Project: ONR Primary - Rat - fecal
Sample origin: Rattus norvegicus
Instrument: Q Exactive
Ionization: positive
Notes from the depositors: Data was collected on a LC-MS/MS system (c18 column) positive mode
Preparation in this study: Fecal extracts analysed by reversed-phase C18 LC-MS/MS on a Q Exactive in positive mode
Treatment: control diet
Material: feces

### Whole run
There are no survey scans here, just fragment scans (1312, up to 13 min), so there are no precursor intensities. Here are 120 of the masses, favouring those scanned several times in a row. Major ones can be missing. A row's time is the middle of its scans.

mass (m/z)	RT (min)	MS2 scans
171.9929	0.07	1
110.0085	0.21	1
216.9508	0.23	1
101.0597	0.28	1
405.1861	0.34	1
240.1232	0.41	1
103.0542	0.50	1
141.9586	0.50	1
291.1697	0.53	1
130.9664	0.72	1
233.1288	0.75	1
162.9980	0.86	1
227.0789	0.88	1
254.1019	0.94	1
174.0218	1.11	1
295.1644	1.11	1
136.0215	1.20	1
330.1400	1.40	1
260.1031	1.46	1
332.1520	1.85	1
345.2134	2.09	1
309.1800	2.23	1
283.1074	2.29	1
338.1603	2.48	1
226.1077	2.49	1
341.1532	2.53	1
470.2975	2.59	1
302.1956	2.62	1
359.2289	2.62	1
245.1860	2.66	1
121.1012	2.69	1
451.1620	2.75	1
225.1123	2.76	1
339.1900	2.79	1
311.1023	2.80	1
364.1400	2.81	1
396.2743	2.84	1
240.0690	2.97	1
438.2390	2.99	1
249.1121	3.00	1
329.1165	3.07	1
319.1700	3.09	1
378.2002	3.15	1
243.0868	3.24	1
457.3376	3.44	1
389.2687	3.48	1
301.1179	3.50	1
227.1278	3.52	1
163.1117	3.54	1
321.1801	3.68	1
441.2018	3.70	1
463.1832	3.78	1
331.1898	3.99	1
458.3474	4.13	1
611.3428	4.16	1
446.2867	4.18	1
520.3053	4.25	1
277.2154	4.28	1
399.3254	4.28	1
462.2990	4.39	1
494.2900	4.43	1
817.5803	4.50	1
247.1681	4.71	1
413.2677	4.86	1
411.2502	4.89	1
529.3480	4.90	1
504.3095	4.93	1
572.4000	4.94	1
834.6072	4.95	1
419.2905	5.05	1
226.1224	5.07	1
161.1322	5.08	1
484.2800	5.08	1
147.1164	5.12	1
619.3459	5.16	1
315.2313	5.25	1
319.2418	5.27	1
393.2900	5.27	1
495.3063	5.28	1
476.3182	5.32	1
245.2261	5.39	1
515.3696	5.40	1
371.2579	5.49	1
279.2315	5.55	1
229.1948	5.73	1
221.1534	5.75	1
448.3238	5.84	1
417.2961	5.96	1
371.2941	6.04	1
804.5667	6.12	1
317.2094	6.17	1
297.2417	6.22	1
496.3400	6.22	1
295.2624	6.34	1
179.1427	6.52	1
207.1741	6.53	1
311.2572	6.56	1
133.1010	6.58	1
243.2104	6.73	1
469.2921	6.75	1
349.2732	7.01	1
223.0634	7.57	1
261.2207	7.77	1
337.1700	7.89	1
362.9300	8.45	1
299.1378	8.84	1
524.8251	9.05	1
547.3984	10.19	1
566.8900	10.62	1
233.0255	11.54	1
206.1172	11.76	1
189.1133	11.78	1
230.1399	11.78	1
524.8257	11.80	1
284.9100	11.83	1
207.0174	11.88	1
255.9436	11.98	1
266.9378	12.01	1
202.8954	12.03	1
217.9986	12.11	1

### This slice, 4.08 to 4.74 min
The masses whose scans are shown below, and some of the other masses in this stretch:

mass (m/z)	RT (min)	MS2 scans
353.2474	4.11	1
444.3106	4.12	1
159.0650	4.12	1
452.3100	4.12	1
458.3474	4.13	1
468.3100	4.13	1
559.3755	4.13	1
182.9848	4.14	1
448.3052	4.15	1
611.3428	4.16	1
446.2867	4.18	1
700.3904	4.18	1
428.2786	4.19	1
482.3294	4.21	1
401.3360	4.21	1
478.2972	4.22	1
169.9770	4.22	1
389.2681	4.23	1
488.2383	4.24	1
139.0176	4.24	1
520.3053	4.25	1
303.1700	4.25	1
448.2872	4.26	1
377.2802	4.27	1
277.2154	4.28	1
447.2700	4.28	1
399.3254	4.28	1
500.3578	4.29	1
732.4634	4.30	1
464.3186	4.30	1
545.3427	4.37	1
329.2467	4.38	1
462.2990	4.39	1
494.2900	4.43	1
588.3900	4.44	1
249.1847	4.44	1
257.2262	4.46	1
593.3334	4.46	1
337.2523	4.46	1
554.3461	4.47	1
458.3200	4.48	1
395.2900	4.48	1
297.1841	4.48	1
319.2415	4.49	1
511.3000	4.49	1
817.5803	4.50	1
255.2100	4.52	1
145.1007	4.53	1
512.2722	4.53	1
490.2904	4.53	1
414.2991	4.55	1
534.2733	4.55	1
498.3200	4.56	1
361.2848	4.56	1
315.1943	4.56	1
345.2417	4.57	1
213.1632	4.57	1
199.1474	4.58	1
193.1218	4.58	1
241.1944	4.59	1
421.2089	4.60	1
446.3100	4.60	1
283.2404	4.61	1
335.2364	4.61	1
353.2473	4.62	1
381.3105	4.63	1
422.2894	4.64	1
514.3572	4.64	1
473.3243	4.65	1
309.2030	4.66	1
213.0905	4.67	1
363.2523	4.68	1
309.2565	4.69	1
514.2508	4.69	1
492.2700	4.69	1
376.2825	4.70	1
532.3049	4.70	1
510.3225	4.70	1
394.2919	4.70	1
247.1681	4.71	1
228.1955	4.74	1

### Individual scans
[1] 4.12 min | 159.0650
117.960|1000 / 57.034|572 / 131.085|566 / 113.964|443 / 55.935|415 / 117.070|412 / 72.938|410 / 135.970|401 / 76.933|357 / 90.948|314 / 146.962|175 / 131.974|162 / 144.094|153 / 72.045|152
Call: Best ion formula, uncertain: C7H11O4+. A better scan would help confirm this.

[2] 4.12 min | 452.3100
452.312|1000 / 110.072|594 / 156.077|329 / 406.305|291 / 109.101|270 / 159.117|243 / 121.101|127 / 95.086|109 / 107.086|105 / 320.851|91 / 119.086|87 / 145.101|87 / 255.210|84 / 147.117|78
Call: Best ion formula, uncertain: C24H42N3O5+. A better scan would help confirm this. Confidence 0.70.
Structure candidates for C24H41N3O5 [M+H]+, most likely first:
O=C(O)CCCCCCCCCCCCCCCCC(=O)NC(Cc1cnc[nH]1)C(=O)O (in silico) 7%
O=C(CCCCCCCC1OC1CCCCCCCCO)NC(Cc1cnc[nH]1)C(=O)O (in silico) 4%
not listed 89%
Peaks:
452.312 = C24H42N3O5+ precursor
406.305 = C23H40N3O3+
255.210 = C19H27+
159.117 = C12H15+
156.077 = C6H10N3O2+
147.117 = C11H15+
145.101 = C11H13+
121.101 = C9H13+
119.086 = C9H11+
110.072 = C5H8N3+
109.101 = C8H13+
107.086 = C8H11+
95.086 = C7H11+

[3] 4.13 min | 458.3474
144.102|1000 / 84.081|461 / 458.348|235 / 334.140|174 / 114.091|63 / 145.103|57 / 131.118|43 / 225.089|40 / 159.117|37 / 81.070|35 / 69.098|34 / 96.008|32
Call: Formula candidates: C25H48NO6+ 0.73. Assuming C25H48NO6+: fragments: 144.102 C7H14NO2+, 114.091 C6H12NO+, 84.081 C5H10N+. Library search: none.

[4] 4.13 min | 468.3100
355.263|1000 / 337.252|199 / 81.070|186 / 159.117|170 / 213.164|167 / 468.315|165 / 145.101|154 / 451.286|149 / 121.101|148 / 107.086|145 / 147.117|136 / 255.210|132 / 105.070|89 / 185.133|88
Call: Best ion formula, uncertain: C29H42NO4+. This ion alone may not settle the call. Confidence 0.63.
Peaks:
468.315 = C29H42NO4+ precursor
451.286 = C29H39O4+
355.263 = C24H35O2+
337.252 = C24H33O+
255.210 = C19H27+
213.164 = C16H21+
185.133 = C14H17+
159.117 = C12H15+
147.117 = C11H15+
145.101 = C11H13+
121.101 = C9H13+
107.086 = C8H11+
105.070 = C8H9+
81.070 = C6H9+

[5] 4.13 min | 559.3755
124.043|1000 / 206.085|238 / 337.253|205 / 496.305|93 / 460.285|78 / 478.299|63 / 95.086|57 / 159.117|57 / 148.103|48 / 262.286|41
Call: Best ion formula, uncertain: C29H55N2O6S+. Confidence 0.66.
Peaks:
478.299 = C27H44NO4S+
337.253 = C16H37N2O3S+
206.085 = C8H16NO3S+
159.117 = C12H15+
124.043 = C3H10NO2S+
95.086 = C7H11+

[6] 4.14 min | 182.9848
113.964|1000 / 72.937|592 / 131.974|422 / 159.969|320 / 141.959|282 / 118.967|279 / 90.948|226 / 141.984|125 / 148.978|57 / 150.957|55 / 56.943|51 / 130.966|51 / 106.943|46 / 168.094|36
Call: Reads as inorganic or metal-containing ion. Confidence 0.80.

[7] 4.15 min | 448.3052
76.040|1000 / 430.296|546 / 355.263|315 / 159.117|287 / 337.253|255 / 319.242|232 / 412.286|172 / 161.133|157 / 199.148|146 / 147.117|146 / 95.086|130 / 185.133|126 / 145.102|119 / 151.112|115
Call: Ion C26H42NO5+, likely [M+H]+ of C26H41NO5; structure open. Confidence 0.97.
Structure candidates for C26H41NO5 [M+H]+, most likely first:
7-oxo-glycolithocholate, CC(CCC(=O)NCC(=O)O)C1CCC2C3C(=O)CC4CC(O)CCC4(C)C3CCC12C 18%
CC(CCC(=O)NCC(=O)O)C1CCC2C3CC(=O)C4CC(O)CCC4(C)C3CCC12C (in silico) 3%
not listed 79%
Peaks:
430.296 = C26H40NO4+
412.286 = C26H38NO3+
355.263 = C24H35O2+
337.253 = C24H33O+
319.242 = C24H31+
199.148 = C15H19+
185.133 = C14H17+
161.133 = C12H17+
159.117 = C12H15+
151.112 = C10H15O+
147.117 = C11H15+
145.102 = C11H13+
95.086 = C7H11+
76.040 = C2H6NO2+

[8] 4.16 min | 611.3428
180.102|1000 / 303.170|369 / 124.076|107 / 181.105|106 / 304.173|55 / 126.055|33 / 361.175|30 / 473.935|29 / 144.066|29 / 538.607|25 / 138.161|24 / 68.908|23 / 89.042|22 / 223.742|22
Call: Best ion formula, uncertain: C33H47N4O7+. Confidence 0.88. Class: Tetrapyrroles and derivatives.
Peaks:
303.170 = C17H23N2O3+
180.102 = C10H14NO2+
124.076 = C7H10NO+

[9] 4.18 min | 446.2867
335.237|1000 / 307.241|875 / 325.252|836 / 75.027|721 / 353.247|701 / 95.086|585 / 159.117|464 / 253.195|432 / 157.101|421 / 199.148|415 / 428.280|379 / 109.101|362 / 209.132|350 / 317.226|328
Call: Composition C26H40NO5+; not identified further. Confidence 0.99.
Structure candidates, most likely first:
Glyco-delta22-omega-muricholic acid, CC(C=CC(=O)NCC(=O)O)C1CCC2C3C(O)C(O)C4CC(O)CCC4(C)C3CCC12C as [M+H-H2O]+ 6%
CC(=CCC(=O)NCC(=O)O)C1CCC2C3C(=O)CC4CC(O)CCC4(C)C3CCC12C as [M+H]+ (in silico) 4%
not listed 90%
Peaks:
428.280 = C26H38NO4+
353.247 = C24H33O2+
335.237 = C24H31O+
325.252 = C23H33O+
317.226 = C24H29+
307.241 = C23H31+
253.195 = C19H25+
209.132 = C16H17+
199.148 = C15H19+
159.117 = C12H15+
157.101 = C12H13+
109.101 = C8H13+
95.086 = C7H11+

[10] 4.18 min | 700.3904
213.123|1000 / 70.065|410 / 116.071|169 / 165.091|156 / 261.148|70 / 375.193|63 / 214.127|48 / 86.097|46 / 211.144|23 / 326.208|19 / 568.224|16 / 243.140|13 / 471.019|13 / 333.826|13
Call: Small ions: 116.071 C5H10NO2+, 70.065 C4H8N+. Commonly read as 70.065 (proline immonium), though other structures fit. Formula: undetermined. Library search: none.

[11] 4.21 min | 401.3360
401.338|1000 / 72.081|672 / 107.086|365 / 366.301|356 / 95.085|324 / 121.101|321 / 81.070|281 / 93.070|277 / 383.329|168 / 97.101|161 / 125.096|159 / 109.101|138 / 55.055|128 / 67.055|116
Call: Ion C22H45N2O4+, likely [M+H]+ of C22H44N2O4; structure open. A better scan would help confirm this. Confidence 0.82.
Peaks:
401.338 = C22H45N2O4+ precursor
383.329 = C22H43N2O3+
366.301 = C22H40NO3+
125.096 = C8H13O+
121.101 = C9H13+
109.101 = C8H13+
107.086 = C8H11+
97.101 = C7H13+
95.085 = C7H11+
93.070 = C7H9+
81.070 = C6H9+
72.081 = C4H10N+
67.055 = C5H7+
55.055 = C4H7+

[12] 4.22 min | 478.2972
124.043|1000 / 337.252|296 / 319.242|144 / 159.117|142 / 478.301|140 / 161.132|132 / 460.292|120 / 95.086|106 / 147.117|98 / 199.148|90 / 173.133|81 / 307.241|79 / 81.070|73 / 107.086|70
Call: Best ion formula, uncertain: C27H44NO4S+. A better scan would help confirm this. Confidence 0.83.
Peaks:
478.301 = C27H44NO4S+ precursor
337.252 = C24H33O+
319.242 = C24H31+
307.241 = C23H31+
199.148 = C15H19+
173.133 = C13H17+
161.132 = C12H17+
159.117 = C12H15+
147.117 = C11H15+
124.043 = C3H10NO2S+
107.086 = C8H11+
95.086 = C7H11+
81.070 = C6H9+

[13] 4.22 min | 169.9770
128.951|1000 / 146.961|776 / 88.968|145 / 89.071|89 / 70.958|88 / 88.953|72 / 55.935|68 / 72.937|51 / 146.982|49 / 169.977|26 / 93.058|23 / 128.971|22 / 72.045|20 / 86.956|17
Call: Reads as inorganic or metal-containing ion. Confidence 0.80.

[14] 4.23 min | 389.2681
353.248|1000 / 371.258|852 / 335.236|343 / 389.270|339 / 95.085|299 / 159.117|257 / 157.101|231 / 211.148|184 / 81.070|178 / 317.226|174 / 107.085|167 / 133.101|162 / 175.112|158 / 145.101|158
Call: Ion C24H37O4+, likely [M+H-2H2O]+ of C24H40O6; structure open. Confidence 0.83. Class: Steroids and steroid derivatives.
Structure candidates, most likely first:
3beta,7alpha,12alpha-Trihydroxychol-5-en-24-oic Acid, CC(CCC(=O)O)C1CCC2C3C(O)C=C4CC(O)CCC4(C)C3CC(O)C12C as [M+H-H2O]+ 11%
CC(CCC(=O)O)C1CCC2C3C(O)C(O)C4CC(O)CCC4(C)C3CC(O)C12C as [M+H-2H2O]+ 5%
CC(CCC(=O)O)C1CCC2C3C(=O)C(O)C4CC(O)CCC4(C)C3CCC12C as [M+H-H2O]+ 4%
not listed 80%
Peaks:
389.270 = C24H37O4+ precursor
371.258 = C24H35O3+
353.248 = C24H33O2+
335.236 = C24H31O+
317.226 = C24H29+
211.148 = C16H19+
175.112 = C12H15O+
159.117 = C12H15+
157.101 = C12H13+
145.101 = C11H13+
133.101 = C10H13+
107.085 = C8H11+
95.085 = C7H11+
81.070 = C6H9+

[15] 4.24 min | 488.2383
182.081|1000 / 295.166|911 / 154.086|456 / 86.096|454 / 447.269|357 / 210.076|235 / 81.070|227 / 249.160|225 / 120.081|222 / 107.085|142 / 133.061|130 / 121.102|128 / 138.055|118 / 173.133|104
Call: Best ion formula, uncertain: C25H34N3O7+. Confidence 0.54.
Peaks:
295.166 = C15H23N2O4+
249.160 = C14H21N2O2+
210.076 = C10H12NO4+
182.081 = C9H12NO3+
173.133 = C13H17+
154.086 = C8H12NO2+
138.055 = C7H8NO2+
133.061 = C4H9N2O3+
121.102 = C9H13+
120.081 = C8H10N+
107.085 = C8H11+
86.096 = C5H12N+
81.070 = C6H9+

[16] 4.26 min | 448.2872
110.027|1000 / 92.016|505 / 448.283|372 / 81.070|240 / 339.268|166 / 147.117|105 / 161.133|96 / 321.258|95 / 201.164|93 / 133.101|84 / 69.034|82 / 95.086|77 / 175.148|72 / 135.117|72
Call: Best ion formula, uncertain: C26H40NO5+. What was isolated is the M+2 isotope of that ion.

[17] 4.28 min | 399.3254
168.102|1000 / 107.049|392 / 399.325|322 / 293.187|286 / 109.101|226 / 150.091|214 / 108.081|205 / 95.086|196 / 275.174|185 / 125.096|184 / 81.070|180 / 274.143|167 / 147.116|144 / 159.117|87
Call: Best ion formula, uncertain: C27H43O2+. Some main peaks are unassigned, so the spectrum may be mixed.

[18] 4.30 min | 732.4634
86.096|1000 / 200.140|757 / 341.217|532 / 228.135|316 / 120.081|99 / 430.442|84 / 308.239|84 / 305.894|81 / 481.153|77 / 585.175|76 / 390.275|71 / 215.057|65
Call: Ion C37H62N7O8+, likely [M+H]+ of C37H61N7O8; structure open. Confidence 0.96.
Peaks:
430.442 = C30H56N+
390.275 = C22H36N3O3+
341.217 = C15H33O8+
308.239 = C22H30N+
215.057 = C10H7N4O2+
200.140 = C9H18N3O2+
120.081 = C8H10N+
86.096 = C5H12N+

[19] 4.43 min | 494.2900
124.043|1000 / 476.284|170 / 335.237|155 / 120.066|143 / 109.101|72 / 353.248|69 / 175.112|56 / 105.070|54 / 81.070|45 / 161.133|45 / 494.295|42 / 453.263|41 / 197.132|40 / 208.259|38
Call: Small ions: 120.066 C4H10NO3+, 109.101 C8H13+, 105.070 C8H9+. Formula: undetermined. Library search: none. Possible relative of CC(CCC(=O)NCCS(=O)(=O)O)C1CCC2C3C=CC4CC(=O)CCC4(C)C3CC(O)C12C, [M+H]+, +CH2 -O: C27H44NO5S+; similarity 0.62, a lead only.

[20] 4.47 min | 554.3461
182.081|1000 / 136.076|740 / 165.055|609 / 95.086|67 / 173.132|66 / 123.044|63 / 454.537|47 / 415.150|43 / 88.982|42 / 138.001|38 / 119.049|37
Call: Composition C33H48NO6+; not identified further. Confidence 1.00.
Peaks:
182.081 = C9H12NO3+
173.132 = C13H17+
165.055 = C9H9O3+
136.076 = C8H10NO+
123.044 = C7H7O2+
95.086 = C7H11+

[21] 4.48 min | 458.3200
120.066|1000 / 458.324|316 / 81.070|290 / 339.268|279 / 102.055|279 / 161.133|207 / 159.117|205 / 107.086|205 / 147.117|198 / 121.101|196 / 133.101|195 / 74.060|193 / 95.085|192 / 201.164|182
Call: Small ions: 161.133 C12H17+, 159.117 C12H15+, 147.117 C11H15+, 133.101 C10H13+, 121.101 C9H13+, 120.066 C4H10NO3+, 107.086 C8H11+, 102.055 C4H8NO2+, 95.085 C7H11+, 81.070 C6H9+, 74.060 C3H8NO+. Formula: undetermined. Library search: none.

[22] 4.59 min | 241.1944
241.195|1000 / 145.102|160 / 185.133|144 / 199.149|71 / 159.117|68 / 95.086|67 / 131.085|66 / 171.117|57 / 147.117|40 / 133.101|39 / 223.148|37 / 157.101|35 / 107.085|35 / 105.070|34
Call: Ion C18H25+, likely [M+H-2H2O]+ of C18H28O2; structure open. Confidence 0.80.
Structure candidates, most likely first:
19 norandrosterone, CC12CCC3C4CCC(O)CC4CCC3C1CCC2=O as [M+H-2H2O]+ 26%
CC1=C2CCC3C4=C(CCC3C2CC1)CC(O)CC4 as [M+H-H2O]+ 8%
CC12CCC3C4=C(CCCC4)CCC3C1CCC2=O as [M+H-H2O]+ 3%
not listed 63%
Peaks:
241.195 = C18H25+ precursor
199.149 = C15H19+
185.133 = C14H17+
171.117 = C13H15+
159.117 = C12H15+
157.101 = C12H13+
147.117 = C11H15+
145.102 = C11H13+
133.101 = C10H13+
131.085 = C10H11+
107.085 = C8H11+
105.070 = C8H9+
95.086 = C7H11+

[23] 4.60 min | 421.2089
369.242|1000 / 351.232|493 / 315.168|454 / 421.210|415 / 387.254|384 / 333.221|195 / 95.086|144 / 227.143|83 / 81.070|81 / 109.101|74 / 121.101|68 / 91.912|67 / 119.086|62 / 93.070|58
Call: Best ion formula, uncertain: C23H30N2NaO4+. A better scan would help confirm this. Some main peaks are unassigned, so the spectrum may be mixed.

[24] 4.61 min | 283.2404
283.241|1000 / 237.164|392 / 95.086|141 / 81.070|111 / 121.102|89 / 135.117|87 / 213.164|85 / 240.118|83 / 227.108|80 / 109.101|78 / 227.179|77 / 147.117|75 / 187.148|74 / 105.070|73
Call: Best ion formula, uncertain: C21H31+. Confidence 0.50.
Peaks:
283.241 = C21H31+ precursor
227.179 = C17H23+
213.164 = C16H21+
187.148 = C14H19+
147.117 = C11H15+
135.117 = C10H15+
121.102 = C9H13+
109.101 = C8H13+
105.070 = C8H9+
95.086 = C7H11+
81.070 = C6H9+

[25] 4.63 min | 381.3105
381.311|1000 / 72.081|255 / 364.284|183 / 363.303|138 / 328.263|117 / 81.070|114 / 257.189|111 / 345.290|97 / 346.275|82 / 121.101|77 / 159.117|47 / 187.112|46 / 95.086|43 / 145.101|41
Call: Ion C22H41N2O3+, likely [M+H]+ of C22H40N2O3; structure open. A better scan would help confirm this. Confidence 0.77.
Peaks:
381.311 = C22H41N2O3+ precursor
364.284 = C22H38NO3+
346.275 = C22H36NO2+
345.290 = C22H37N2O+
328.263 = C22H34NO+
187.112 = C13H15O+
159.117 = C12H15+
145.101 = C11H13+
121.101 = C9H13+
95.086 = C7H11+
81.070 = C6H9+
72.081 = C4H10N+

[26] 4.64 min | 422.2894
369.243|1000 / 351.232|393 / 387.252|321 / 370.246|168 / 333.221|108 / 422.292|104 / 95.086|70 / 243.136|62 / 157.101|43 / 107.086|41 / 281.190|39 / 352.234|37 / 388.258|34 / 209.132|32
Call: Tentatively 3a-7,12-diketo-cholanic-acid, CC(CCC(=O)O)C1CCC2C3C(=O)CC4CC(O)CCC4(C)C3CC(=O)C12C or a related isomer (C24H36O5, [M+NH4]+). Confidence 0.63.
Structure candidates for C24H36O5 [M+NH4]+, most likely first:
3a-7,12-diketo-cholanic-acid, CC(CCC(=O)O)C1CCC2C3C(=O)CC4CC(O)CCC4(C)C3CC(=O)C12C 33%
3alpha-Hydroxy-1,7-dioxo-5beta-cholan-24-oic Acid, CC(CCC(=O)O)C1CCC2C3C(=O)CC4CC(O)CC(=O)C4(C)C3CCC12C 5%
CC(CCC(=O)O)C1CCC2C3CC(=O)C4CC(=O)CCC4(C)C3CC(O)C12C 3%
not listed 59%
Peaks:
422.292 = C24H40NO5+ precursor
387.252 = C24H35O4+
369.243 = C24H33O3+
351.232 = C24H31O2+
333.221 = C24H29O+
157.101 = C12H13+
107.086 = C8H11+
95.086 = C7H11+

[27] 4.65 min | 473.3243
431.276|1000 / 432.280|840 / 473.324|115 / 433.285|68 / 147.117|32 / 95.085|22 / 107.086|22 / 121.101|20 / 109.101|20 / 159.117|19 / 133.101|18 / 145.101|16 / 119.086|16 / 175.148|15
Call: Best ion formula, uncertain: C27H46NaO5+. Confidence 0.54.
Peaks:
473.324 = C27H46NaO5+ precursor
431.276 = C24H40NaO5+

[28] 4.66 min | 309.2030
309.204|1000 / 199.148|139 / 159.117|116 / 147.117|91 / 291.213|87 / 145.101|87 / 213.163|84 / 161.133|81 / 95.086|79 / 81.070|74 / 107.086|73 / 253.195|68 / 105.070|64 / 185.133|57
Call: Best ion formula, uncertain: C16H30NaO4+. Confidence 0.76.
Peaks:
309.204 = C16H30NaO4+ precursor
213.163 = C16H21+
199.148 = C15H19+
185.133 = C14H17+
161.133 = C12H17+
159.117 = C12H15+
147.117 = C11H15+
145.101 = C11H13+
107.086 = C8H11+
105.070 = C8H9+
95.086 = C7H11+
81.070 = C6H9+

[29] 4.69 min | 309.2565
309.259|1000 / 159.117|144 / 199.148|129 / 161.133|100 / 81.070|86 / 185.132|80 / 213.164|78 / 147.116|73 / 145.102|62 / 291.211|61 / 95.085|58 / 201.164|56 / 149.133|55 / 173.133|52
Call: Best ion formula, uncertain: C23H33+. This spectrum alone may not be enough to confirm it. Confidence 0.60.
Peaks:
309.259 = C23H33+ precursor
213.164 = C16H21+
201.164 = C15H21+
199.148 = C15H19+
185.132 = C14H17+
173.133 = C13H17+
161.133 = C12H17+
159.117 = C12H15+
149.133 = C11H17+
147.116 = C11H15+
145.102 = C11H13+
95.085 = C7H11+
81.070 = C6H9+

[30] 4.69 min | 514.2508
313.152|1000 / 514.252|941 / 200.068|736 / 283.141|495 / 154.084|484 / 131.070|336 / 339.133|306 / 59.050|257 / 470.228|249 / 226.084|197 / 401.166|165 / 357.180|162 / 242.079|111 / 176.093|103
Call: Best ion formula, uncertain: C25H37N3NaO7+. This ion alone may not settle the call. Confidence 0.69.
Peaks:
514.252 = C25H37N3NaO7+ precursor
339.133 = C17H20N2NaO4+
313.152 = C16H22N2NaO3+
283.141 = C15H20N2NaO2+
242.079 = C12H13NNaO3+
226.084 = C12H13NNaO2+
200.068 = C10H11NNaO2+
176.093 = C7H14NO4+
154.084 = C6H13NNaO2+
131.070 = C6H11O3+
59.050 = C3H7O+

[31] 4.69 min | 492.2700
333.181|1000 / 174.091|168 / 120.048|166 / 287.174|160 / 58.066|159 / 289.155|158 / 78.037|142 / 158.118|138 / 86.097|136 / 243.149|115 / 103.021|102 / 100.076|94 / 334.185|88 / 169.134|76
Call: Best ion formula, uncertain: C25H38N3O7+. Confidence 0.52.
Peaks:
333.181 = C18H25N2O4+
289.155 = C16H21N2O3+
287.174 = C17H23N2O2+
243.149 = C15H19N2O+
174.091 = C11H12NO+
169.134 = C9H17N2O+
158.118 = C8H16NO2+
100.076 = C5H10NO+
86.097 = C5H12N+
58.066 = C3H8N+

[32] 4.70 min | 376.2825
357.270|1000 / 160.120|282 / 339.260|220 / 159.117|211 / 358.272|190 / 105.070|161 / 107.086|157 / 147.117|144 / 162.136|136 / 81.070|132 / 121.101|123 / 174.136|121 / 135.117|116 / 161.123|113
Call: Best ion formula, uncertain: C23H38NO3+.

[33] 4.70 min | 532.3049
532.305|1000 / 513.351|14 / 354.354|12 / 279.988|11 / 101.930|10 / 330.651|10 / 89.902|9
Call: Composition C28H47NNaO5S+; not identified further. This ion alone may not settle the call.

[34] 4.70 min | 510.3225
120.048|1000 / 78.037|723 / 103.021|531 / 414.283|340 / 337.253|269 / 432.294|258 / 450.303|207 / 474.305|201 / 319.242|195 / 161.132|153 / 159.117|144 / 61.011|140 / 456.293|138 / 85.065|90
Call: Ion C28H48NO5S+, likely [M+H]+ of C28H47NO5S; structure open. Confidence 0.85. Class: Steroids and steroid derivatives. A better scan would help confirm this.
Structure candidates for C28H47NO5S [M+H]+, most likely first:
CC(=O)SCCNC(=O)CCC(C)C1CCC2C3C(O)C(O)C4CC(O)CCC4(C)C3CCC12C (in silico) 12%
CC(=O)NCCSC(=O)CCC(C)C1CCC2C3C(O)C(O)C4CC(O)CCC4(C)C3CCC12C (in silico) 4%
not listed 84%
Peaks:
474.305 = C28H44NO3S+
456.293 = C28H42NO2S+
450.303 = C26H44NO3S+
432.294 = C26H42NO2S+
414.283 = C26H40NOS+
161.132 = C12H17+
159.117 = C12H15+
120.048 = C4H10NOS+
103.021 = C4H7OS+
85.065 = C5H9O+
78.037 = C2H8NS+
61.011 = C2H5S+

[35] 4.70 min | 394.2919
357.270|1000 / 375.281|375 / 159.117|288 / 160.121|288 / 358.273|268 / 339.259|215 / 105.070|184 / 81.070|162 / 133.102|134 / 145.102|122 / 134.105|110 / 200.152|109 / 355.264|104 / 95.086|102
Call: Small ions: 159.117 C12H15+, 145.102 C11H13+, 133.102 C10H13+, 105.070 C8H9+, 95.086 C7H11+, 81.070 C6H9+. Formula: undetermined. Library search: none.

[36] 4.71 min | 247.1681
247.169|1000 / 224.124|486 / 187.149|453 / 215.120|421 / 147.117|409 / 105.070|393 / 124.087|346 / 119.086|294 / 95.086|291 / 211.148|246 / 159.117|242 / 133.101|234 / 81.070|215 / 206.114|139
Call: Composition C16H23O2+; not identified further. Confidence 0.98.
Peaks:
247.169 = C16H23O2+ precursor
211.148 = C16H19+
187.149 = C14H19+
159.117 = C12H15+
147.117 = C11H15+
133.101 = C10H13+
119.086 = C9H11+
105.070 = C8H9+
95.086 = C7H11+
81.070 = C6H9+

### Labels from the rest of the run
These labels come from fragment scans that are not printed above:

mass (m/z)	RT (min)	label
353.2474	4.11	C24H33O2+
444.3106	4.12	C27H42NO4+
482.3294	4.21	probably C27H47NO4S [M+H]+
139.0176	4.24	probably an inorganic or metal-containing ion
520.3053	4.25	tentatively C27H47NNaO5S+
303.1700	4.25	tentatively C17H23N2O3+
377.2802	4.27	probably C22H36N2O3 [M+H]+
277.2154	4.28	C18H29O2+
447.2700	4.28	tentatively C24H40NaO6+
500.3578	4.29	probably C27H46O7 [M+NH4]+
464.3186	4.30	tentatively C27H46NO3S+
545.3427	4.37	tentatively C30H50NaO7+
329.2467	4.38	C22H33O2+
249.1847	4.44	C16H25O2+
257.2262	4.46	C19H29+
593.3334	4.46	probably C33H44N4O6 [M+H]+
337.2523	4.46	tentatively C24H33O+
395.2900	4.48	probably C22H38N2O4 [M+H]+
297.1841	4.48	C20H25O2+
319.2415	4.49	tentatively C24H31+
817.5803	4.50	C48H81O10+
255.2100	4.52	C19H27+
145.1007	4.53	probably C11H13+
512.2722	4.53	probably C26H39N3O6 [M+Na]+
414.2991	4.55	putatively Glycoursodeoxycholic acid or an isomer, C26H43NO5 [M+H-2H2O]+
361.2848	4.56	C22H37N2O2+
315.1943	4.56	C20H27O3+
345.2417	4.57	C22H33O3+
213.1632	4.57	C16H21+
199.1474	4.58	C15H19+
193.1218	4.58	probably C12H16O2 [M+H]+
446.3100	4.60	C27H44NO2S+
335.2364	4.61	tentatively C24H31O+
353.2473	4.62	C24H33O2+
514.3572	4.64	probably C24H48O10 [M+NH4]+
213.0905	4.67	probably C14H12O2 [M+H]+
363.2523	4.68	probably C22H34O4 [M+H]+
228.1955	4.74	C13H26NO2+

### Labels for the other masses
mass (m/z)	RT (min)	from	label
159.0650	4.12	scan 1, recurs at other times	tentatively C7H11O4+ (perhaps background, or a peak's tail)
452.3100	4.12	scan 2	tentatively C24H42N3O5+
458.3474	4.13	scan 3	no label
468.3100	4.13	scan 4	tentatively C29H42NO4+
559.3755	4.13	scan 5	tentatively C29H55N2O6S+
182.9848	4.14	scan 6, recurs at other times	probably an inorganic or metal-containing ion (perhaps background, or a peak's tail)
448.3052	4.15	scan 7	probably C26H41NO5 [M+H]+
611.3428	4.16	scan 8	tentatively C33H47N4O7+
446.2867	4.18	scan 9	C26H40NO5+
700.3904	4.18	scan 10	no label
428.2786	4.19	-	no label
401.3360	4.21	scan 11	probably C22H44N2O4 [M+H]+
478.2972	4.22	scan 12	tentatively C27H44NO4S+
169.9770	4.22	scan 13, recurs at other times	probably an inorganic or metal-containing ion (perhaps background, or a peak's tail)
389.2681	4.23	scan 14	probably C24H40O6 [M+H-2H2O]+
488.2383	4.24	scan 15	tentatively C25H34N3O7+
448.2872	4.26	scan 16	perhaps an isotope peak of C26H40NO5+
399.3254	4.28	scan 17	tentatively C27H43O2+ (the spectrum may be mixed)
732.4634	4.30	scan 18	probably C37H61N7O8 [M+H]+
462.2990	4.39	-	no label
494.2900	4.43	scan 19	no label
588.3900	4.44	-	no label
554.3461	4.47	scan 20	C33H48NO6+
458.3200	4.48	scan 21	no label
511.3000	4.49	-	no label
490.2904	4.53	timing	probably [M+H]+ of the molecule that gives 512.2722 (C26H39N3O6)
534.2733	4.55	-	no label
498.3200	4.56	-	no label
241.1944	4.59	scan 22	probably C18H28O2 [M+H-2H2O]+
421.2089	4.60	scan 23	tentatively C23H30N2NaO4+ (the spectrum may be mixed)
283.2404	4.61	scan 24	tentatively C21H31+
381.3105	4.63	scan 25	probably C22H40N2O3 [M+H]+
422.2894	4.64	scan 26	tentatively 3a-7,12-diketo-cholanic-acid or an isomer, C24H36O5 [M+NH4]+
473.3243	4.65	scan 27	tentatively C27H46NaO5+
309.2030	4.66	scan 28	tentatively C16H30NaO4+
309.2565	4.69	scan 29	tentatively C23H33+
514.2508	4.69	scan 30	tentatively C25H37N3NaO7+
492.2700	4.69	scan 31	tentatively C25H38N3O7+
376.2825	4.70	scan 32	tentatively C23H38NO3+
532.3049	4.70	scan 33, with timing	probably [M+Na]+ of the molecule that gives 510.3225 (C28H47NO5S)
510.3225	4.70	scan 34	probably C28H47NO5S [M+H]+
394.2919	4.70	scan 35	no label
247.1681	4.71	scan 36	C16H23O2+

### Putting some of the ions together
- At 4.53 min, 2 masses probably come from one molecule, C26H39N3O6: 512.2722 [M+Na]+ and 490.2904 [M+H]+.
- At 4.70 min, 2 masses probably come from one molecule, C28H47NO5S: 510.3225 [M+H]+ and 532.3049 [M+Na]+.